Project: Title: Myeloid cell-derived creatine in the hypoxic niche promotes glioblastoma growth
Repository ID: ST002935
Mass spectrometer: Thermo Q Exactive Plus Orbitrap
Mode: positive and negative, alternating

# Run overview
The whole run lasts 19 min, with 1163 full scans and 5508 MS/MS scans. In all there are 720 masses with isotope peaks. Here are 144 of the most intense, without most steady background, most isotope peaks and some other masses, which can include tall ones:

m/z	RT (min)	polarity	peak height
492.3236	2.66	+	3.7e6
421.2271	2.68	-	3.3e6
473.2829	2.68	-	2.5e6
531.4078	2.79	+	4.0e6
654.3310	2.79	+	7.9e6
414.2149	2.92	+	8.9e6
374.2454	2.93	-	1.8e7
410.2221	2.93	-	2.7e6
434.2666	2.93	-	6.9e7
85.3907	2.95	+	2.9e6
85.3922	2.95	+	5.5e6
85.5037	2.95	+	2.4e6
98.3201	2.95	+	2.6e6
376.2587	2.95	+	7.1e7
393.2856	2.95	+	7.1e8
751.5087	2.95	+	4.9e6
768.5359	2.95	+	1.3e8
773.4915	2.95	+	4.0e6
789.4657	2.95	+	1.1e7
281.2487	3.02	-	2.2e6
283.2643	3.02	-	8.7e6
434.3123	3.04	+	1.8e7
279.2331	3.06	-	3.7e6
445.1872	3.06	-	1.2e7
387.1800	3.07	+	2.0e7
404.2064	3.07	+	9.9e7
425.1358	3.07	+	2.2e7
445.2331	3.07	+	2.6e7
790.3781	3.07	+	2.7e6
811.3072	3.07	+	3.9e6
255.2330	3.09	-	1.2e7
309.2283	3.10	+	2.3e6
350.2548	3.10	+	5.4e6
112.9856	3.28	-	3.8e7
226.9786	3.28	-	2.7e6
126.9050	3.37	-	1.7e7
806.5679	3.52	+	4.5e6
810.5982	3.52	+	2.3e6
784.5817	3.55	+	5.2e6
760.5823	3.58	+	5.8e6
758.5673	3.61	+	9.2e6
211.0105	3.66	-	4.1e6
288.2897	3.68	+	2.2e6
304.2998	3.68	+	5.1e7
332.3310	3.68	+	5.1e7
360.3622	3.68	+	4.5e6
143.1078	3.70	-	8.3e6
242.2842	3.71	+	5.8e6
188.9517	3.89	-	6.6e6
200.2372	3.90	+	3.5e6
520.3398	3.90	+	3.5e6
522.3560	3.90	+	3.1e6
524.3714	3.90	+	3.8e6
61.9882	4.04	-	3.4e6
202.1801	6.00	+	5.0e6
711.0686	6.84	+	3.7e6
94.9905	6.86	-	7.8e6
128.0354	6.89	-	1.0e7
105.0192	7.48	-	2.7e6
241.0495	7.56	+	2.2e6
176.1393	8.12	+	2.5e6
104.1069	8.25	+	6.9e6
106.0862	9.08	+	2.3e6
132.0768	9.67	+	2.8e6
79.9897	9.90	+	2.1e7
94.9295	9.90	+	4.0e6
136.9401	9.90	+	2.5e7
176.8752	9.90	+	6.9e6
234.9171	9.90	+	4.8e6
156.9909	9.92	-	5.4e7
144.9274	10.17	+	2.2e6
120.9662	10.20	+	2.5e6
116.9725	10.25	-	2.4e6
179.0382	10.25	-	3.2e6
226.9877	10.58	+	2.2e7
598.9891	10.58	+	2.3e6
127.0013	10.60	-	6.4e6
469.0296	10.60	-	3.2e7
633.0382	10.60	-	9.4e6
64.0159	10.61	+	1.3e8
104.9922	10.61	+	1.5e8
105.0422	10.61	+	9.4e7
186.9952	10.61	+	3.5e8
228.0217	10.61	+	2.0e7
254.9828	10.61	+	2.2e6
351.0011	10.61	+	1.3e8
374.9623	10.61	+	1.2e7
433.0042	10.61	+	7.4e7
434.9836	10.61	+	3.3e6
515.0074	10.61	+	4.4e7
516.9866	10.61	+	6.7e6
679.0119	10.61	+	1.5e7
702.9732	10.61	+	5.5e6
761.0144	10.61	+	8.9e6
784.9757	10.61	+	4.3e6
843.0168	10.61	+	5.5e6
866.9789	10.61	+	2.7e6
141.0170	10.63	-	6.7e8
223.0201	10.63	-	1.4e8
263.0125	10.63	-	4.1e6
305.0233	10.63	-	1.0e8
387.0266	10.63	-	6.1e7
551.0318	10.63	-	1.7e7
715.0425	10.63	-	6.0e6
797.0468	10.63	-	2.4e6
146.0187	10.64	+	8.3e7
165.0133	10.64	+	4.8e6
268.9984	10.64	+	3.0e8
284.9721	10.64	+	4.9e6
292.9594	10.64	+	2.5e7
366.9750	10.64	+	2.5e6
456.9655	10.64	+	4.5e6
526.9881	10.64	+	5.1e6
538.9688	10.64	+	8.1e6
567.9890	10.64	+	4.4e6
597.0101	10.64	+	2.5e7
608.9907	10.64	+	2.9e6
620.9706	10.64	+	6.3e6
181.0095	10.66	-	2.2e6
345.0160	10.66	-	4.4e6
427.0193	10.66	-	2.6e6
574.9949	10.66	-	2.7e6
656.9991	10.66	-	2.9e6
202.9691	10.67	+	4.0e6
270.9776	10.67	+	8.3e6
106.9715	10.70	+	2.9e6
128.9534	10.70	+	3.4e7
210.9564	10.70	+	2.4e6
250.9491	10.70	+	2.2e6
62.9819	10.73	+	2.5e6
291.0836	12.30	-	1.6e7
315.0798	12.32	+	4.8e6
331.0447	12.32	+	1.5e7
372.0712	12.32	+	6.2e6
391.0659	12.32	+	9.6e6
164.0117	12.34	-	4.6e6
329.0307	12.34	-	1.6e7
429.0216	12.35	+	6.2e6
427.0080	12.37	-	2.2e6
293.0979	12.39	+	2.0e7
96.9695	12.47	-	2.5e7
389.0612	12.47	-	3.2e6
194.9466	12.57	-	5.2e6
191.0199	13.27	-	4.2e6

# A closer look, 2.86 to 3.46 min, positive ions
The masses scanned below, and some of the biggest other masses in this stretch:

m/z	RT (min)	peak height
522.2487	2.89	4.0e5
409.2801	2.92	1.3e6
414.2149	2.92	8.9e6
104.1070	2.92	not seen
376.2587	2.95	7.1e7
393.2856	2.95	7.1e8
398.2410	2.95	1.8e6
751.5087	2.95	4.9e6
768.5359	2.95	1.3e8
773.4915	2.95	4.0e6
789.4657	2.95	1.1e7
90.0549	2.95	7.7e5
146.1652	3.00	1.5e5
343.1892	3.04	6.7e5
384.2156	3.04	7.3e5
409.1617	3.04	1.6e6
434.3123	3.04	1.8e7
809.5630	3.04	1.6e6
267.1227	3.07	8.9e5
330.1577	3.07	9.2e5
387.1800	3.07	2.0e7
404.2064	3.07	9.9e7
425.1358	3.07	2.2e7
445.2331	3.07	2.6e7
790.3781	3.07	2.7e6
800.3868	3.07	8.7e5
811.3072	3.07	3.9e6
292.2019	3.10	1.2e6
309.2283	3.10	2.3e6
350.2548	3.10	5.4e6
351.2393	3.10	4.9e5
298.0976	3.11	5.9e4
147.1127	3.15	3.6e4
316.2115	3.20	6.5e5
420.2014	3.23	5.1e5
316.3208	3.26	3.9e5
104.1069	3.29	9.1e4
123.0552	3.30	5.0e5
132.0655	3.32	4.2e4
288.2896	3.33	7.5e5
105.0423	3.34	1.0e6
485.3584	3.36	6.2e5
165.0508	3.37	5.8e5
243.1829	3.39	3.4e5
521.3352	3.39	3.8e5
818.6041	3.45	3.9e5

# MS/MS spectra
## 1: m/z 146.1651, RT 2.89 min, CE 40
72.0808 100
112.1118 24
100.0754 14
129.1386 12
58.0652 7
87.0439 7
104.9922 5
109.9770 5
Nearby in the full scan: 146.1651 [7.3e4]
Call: Likely spermidine, NCCCCNCCCN or a close isomer (C7H19N3, [M+H]+). (p = 0.89).
Assigned peaks: 58.0652: C3H8N+ (C4H12N2 lost); 72.0808: C4H10N+ (C3H10N2 lost); 129.1386: C7H17N2+ (NH3 lost)
Structure candidates for C7H19N3 [M+H]+, most likely first: spermidine, NCCCCNCCCN (44%); none of these (56%)

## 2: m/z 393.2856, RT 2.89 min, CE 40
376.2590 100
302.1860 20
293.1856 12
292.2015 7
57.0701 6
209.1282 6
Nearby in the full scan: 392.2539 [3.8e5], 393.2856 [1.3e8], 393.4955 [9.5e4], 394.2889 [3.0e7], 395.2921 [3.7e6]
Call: Tentatively CC(C)(C)C(=O)Nc1cc(NC(=O)C(C)(C)C)cc(NC(=O)C(C)(C)C)c1 (C21H33N3O3, [M+NH4]+). (p = 0.65). Class: Benzene and substituted derivatives.
Assigned peaks: 57.0701: C4H9+; 209.1282: C11H17N2O2+; 292.2015: C16H26N3O2+; 293.1856: C16H25N2O3+; 376.2590: C21H34N3O3+ (NH3 lost)
Structure candidates for C21H33N3O3 [M+NH4]+, most likely first: CC(C)(C)C(=O)Nc1cc(NC(=O)C(C)(C)C)cc(NC(=O)C(C)(C)C)c1 (65%); N-[3,5-bis(2-methylbutanoylamino)phenyl]-2-methylbutanamide, CCC(C)C(=O)Nc1cc(NC(=O)C(C)CC)cc(NC(=O)C(C)CC)c1 (5%); none of these (30%)

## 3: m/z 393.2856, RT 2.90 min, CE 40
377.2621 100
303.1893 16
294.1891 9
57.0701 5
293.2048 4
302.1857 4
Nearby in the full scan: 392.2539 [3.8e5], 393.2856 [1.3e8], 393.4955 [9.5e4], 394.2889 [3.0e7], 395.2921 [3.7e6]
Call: Likely formula C21H33N3O3 ([M+NH4]+, ion C21H37N4O3+). Some main peaks are unassigned, so the spectrum may be mixed.

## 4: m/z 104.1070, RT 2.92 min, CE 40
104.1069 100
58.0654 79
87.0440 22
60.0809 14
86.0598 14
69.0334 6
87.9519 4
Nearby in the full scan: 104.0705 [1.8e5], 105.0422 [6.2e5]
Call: Tentatively Choline, C[N+](C)(C)CCO (C5H14NO, [M]+). (p = 0.58). Class: Organonitrogen compounds.
Assigned peaks: 58.0654: C3H8N+ (C2H6O lost); 60.0809: C3H10N+ (C2H4O lost); 104.1069: C5H14NO+ precursor
Structure candidates for C5H14NO [M]+, most likely first: Choline, C[N+](C)(C)CCO (58%); none of these (42%)

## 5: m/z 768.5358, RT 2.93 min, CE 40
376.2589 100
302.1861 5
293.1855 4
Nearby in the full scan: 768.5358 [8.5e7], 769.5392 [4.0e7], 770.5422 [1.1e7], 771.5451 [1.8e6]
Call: Comes out with scan 2, and together they fit one molecule, C21H33N3O3, as [M+NH4]+ there and [2M+NH4]+ here. Tentatively CC(C)(C)C(=O)Nc1cc(NC(=O)C(C)(C)C)cc(NC(=O)C(C)(C)C)c1 (C21H33N3O3, [2M+NH4]+). Another ion of the same compound would help confirm this. (p = 0.52).
Assigned peaks: 293.1855: C16H25N2O3+; 302.1861: C17H24N3O2+; 376.2589: C21H34N3O3+

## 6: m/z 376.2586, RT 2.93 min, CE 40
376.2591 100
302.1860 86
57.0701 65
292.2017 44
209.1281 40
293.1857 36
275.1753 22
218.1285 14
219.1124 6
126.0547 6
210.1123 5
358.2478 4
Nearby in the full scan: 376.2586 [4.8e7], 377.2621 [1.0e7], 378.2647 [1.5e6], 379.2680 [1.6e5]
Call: Elutes with scan 2, which has this ion among its fragments, so it may be a piece formed before the scan. Without that clue: Likely CC(C)(C)C(=O)Nc1cc(NC(=O)C(C)(C)C)cc(NC(=O)C(C)(C)C)c1 (C21H33N3O3, [M+H]+). (p = 0.75). Class: Benzene and substituted derivatives.
Assigned peaks: 57.0701: C4H9+ (*C(C)(C)C); 126.0547: C6H8NO2+; 209.1281: C11H17N2O2+; 210.1123: C11H16NO3+; 218.1285: C12H16N3O+; 219.1124: C12H15N2O2+; 275.1753: C16H23N2O2+ (*c1cc(NC(=O)C(C)(C)C)cc(NC(=O)C(C)(C)C)c1); 292.2017: C16H26N3O2+ (*Nc1cc(NC(=O)C(C)(C)C)cc(NC(=O)C(C)(C)C)c1); 293.1857: C16H25N2O3+ (C5H9N lost); 302.1860: C17H24N3O2+ (C4H10O lost); 358.2478: C21H32N3O2+ (H2O lost); 376.2591: C21H34N3O3+ precursor
Structure candidates for C21H33N3O3 [M+H]+, most likely first: CC(C)(C)C(=O)Nc1cc(NC(=O)C(C)(C)C)cc(NC(=O)C(C)(C)C)c1 (75%); none of these (25%)

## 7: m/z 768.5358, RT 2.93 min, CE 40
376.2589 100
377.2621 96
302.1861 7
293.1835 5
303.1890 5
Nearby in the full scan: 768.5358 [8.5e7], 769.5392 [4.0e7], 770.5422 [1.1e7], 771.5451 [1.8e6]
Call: Comes out with scan 6, and the two masses fit one molecule, C21H33N3O3, as [M+H]+ there and [2M+NH4]+ here. Tentatively CC(C)(C)C(=O)Nc1cc(NC(=O)C(C)(C)C)cc(NC(=O)C(C)(C)C)c1 (C21H33N3O3, [2M+NH4]+). Another ion of the same compound would help confirm this. (p = 0.53).
Assigned peaks: 302.1861: C17H24N3O2+; 376.2589: C21H34N3O3+

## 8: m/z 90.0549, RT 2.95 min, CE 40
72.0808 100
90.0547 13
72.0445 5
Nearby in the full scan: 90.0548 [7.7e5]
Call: Ion formula C3H8NO2+; adduct and structure open. Some main peaks are unassigned, so the spectrum may be mixed.

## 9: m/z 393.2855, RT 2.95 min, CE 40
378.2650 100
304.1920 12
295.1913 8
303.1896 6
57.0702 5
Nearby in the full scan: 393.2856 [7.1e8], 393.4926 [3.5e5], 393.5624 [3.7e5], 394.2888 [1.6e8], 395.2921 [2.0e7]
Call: Tentative composition C21H37N4O3+. Another ion of the same compound would help confirm this.

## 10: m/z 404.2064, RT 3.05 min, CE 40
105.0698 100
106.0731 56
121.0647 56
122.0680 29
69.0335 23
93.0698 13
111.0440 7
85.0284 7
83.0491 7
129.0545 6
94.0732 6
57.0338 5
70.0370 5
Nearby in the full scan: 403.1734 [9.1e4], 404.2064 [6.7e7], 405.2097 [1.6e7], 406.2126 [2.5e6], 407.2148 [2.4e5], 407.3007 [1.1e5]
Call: Likely formula C22H26O6 ([M+NH4]+, ion C22H30NO6+). (p = 0.74).
Assigned peaks: 57.0338: C3H5O+; 69.0335: C4H5O+; 83.0491: C5H7O+; 85.0284: C4H5O2+; 93.0698: C7H9+; 105.0698: C8H9+; 111.0440: C6H7O2+; 121.0647: C8H9O+; 129.0545: C6H9O3+
Structure candidates for C22H26O6 [M+NH4]+, most likely first: Cc1ccc(C2OC3COC(c4ccc(C)cc4)OC3C(C(O)CO)O2)cc1 (38%); Cc1ccccc1C1(C)OC2COC(c3ccccc3)OC2C(C(O)CO)O1 (7%); Cc1ccc(C2OCC(C(O)C(O)C3COC(c4ccc(C)cc4)O3)O2)cc1 (6%); Cc1ccc(C2OCC(C3OC(c4ccc(C)cc4)OC3C(O)CO)O2)cc1 (5%); Cc1ccccc1C1OC2COC(c3ccccc3C)OC2C(C(O)CO)O1 (3%); none of these (41%)

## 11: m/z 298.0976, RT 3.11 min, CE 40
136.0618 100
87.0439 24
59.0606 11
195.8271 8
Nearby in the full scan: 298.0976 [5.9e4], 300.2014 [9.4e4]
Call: Likely 5'-methylthioadenosine, CSCC1OC(n2cnc3c(N)ncnc32)C(O)C1O or a close isomer (C11H15N5O3S, [M+H]+). This scan alone may not settle the call. (p = 0.71).
Assigned peaks: 59.0606: C2H7N2+; 87.0439: C4H7O2+; 136.0618: C5H6N5+
Structure candidates for C11H15N5O3S [M+H]+, most likely first: 5'-methylthioadenosine, CSCC1OC(n2cnc3c(N)ncnc32)C(O)C1O (40%); none of these (60%)

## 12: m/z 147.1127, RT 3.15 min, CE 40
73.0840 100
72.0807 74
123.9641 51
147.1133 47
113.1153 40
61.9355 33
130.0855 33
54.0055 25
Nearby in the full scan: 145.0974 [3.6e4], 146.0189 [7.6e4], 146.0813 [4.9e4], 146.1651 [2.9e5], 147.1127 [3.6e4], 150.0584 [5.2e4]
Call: Ion formula C6H15N2O2+; adduct and structure open. Some main peaks are unassigned, so the spectrum may be mixed.

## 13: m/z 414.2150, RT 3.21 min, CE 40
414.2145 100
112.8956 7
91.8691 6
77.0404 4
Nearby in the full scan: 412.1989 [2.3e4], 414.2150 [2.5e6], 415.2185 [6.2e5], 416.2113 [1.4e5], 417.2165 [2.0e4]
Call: This mass peaks at the same time as that of scan 6, and the two masses fit one molecule, C21H33N3O3, as [M+H]+ there and [M+K]+ here. The ion is then C21H33KN3O3+.

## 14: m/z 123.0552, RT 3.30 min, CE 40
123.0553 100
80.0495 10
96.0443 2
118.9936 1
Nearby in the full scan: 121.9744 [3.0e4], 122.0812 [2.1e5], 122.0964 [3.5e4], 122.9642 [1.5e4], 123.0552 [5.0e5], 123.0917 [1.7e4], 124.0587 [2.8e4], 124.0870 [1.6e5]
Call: Tentatively Nicotinamide, NC(=O)c1cccnc1 (C6H6N2O, [M+H]+). (p = 0.60).
Assigned peaks: 80.0495: C5H6N+ (HNCO lost); 96.0443: C5H6NO+ (HCN lost); 123.0553: C6H7N2O+ precursor
Structure candidates for C6H6N2O [M+H]+, most likely first: Nicotinamide, NC(=O)c1cccnc1 (60%); Isonicotinamide, NC(=O)c1ccncc1 (12%); none of these (28%)

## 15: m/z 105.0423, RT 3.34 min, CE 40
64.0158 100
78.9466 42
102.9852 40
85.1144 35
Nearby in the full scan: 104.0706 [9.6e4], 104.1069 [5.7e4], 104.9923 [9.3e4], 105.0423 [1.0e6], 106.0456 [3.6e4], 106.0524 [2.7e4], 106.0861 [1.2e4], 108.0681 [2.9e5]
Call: Tentative composition C4H6N2Na+.

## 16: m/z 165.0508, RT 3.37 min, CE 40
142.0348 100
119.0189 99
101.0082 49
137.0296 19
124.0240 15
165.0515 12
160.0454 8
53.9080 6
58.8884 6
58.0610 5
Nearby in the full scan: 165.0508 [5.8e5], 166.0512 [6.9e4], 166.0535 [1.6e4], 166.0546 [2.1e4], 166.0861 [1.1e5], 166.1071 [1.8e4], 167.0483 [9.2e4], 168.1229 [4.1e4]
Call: Reads as magnesium adduct ion (MgC6H9N2O2+). (p = 0.76)

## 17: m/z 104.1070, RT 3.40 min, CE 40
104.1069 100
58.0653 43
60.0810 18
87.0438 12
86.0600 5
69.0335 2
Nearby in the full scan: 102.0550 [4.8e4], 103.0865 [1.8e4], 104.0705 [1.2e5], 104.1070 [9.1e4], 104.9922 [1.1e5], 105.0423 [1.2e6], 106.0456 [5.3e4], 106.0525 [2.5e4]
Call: Tentatively Choline, C[N+](C)(C)CCO (C5H14NO, [M]+). (p = 0.59) The spectrum may be mixed.
Assigned peaks: 58.0653: C3H8N+ (C2H6O lost); 60.0810: C3H10N+ (C2H4O lost); 104.1069: C5H14NO+ precursor
Structure candidates for C5H14NO [M]+, most likely first: Choline, C[N+](C)(C)CCO (59%); none of these (41%)

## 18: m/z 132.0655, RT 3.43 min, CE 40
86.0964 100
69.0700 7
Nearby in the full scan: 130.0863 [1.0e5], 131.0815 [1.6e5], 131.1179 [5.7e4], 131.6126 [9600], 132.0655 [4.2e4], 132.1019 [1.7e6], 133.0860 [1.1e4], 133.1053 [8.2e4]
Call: Tentative composition C5H10NO3+. Some main peaks are unassigned, so the spectrum may be mixed. The spectrum may be mixed.

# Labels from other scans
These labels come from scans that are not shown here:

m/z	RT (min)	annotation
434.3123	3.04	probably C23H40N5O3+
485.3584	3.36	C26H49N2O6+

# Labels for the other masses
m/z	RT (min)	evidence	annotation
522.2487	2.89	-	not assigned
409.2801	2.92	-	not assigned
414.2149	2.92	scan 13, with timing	probably [M+K]+ of the molecule that gives 376.2587 (C21H33N3O3), usually a lab contaminant
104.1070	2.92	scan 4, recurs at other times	tentatively Choline, C5H14NO [M]+ (not in the survey scan, so doubtful) (perhaps background, or a peak's tail)
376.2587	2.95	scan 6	likely CC(C)(C)C(=O)Nc1cc(NC(=O)C(C)(C)C)cc(NC(=O)C(C)(C)C)c1, C21H33N3O3 [M+H]+, usually a lab contaminant
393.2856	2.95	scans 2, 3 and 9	tentatively CC(C)(C)C(=O)Nc1cc(NC(=O)C(C)(C)C)cc(NC(=O)C(C)(C)C)c1, C21H33N3O3 [M+NH4]+, usually a lab contaminant
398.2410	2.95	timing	probably [M+Na]+ of the molecule that gives 376.2587 (C21H33N3O3), usually a lab contaminant
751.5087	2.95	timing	probably [2M+H]+ of the molecule that gives 376.2587 (C21H33N3O3), usually a lab contaminant
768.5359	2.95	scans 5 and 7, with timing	probably [2M+NH4]+ of the molecule that gives 376.2587 (C21H33N3O3), usually a lab contaminant
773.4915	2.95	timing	probably [2M+Na]+ of the molecule that gives 376.2587 (C21H33N3O3), usually a lab contaminant
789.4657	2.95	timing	probably [2M+K]+ of the molecule that gives 376.2587 (C21H33N3O3), usually a lab contaminant
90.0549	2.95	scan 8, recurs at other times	probably C3H8NO2+ (the spectrum may be mixed) (perhaps background, or a peak's tail)
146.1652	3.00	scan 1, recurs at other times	likely spermidine or an isomer, C7H19N3 [M+H]+ (perhaps background, or a peak's tail)
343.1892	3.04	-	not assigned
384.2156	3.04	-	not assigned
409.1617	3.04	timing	probably [M+Na]+ of the molecule that gives 404.2064 (C22H26O6)
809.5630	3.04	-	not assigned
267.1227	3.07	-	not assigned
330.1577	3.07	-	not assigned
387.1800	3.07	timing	probably [M+H]+ of the molecule that gives 404.2064 (C22H26O6)
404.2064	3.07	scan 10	probably C22H26O6 [M+NH4]+
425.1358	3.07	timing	probably [M+K]+ of the molecule that gives 404.2064 (C22H26O6)
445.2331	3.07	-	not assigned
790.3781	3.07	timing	probably [2M+NH4]+ of the molecule that gives 404.2064 (C22H26O6)
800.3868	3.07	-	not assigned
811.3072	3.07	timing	probably [2M+K]+ of the molecule that gives 404.2064 (C22H26O6)
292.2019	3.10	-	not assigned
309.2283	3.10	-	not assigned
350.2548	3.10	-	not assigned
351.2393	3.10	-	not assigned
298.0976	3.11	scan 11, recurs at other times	likely 5'-methylthioadenosine or an isomer, C11H15N5O3S [M+H]+ (perhaps background, or a peak's tail)
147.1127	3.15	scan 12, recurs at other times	probably C6H15N2O2+ (the spectrum may be mixed) (perhaps background, or a peak's tail)
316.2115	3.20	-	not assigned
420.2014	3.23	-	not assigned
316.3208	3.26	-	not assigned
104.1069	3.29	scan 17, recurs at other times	tentatively Choline, C5H14NO [M]+ (the spectrum may be mixed) (perhaps background, or a peak's tail)
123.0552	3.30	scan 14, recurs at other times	tentatively Nicotinamide, C6H6N2O [M+H]+ (perhaps background, or a peak's tail)
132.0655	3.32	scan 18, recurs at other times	tentatively C5H10NO3+ (the spectrum may be mixed) (perhaps background, or a peak's tail)
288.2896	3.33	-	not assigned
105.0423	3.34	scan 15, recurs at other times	tentatively C4H6N2Na+ (perhaps background, or a peak's tail)
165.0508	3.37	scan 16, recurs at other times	probably a magnesium adduct ion (perhaps background, or a peak's tail)
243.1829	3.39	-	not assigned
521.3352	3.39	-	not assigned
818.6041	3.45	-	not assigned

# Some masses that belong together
- At 2.95 min, 7 masses probably come from one molecule, likely CC(C)(C)C(=O)Nc1cc(NC(=O)C(C)(C)C)cc(NC(=O)C(C)(C)C)c1 (C21H33N3O3), usually a lab contaminant: 376.2587 [M+H]+, 398.2410 [M+Na]+, 414.2149 [M+K]+, 751.5087 [2M+H]+, 773.4915 [2M+Na]+, 768.5359 [2M+NH4]+ and 789.4657 [2M+K]+.
- At 3.07 min, 6 masses probably come from one molecule, C22H26O6: 404.2064 [M+NH4]+, 387.1800 [M+H]+, 409.1617 [M+Na]+, 425.1358 [M+K]+, 790.3781 [2M+NH4]+ and 811.3072 [2M+K]+.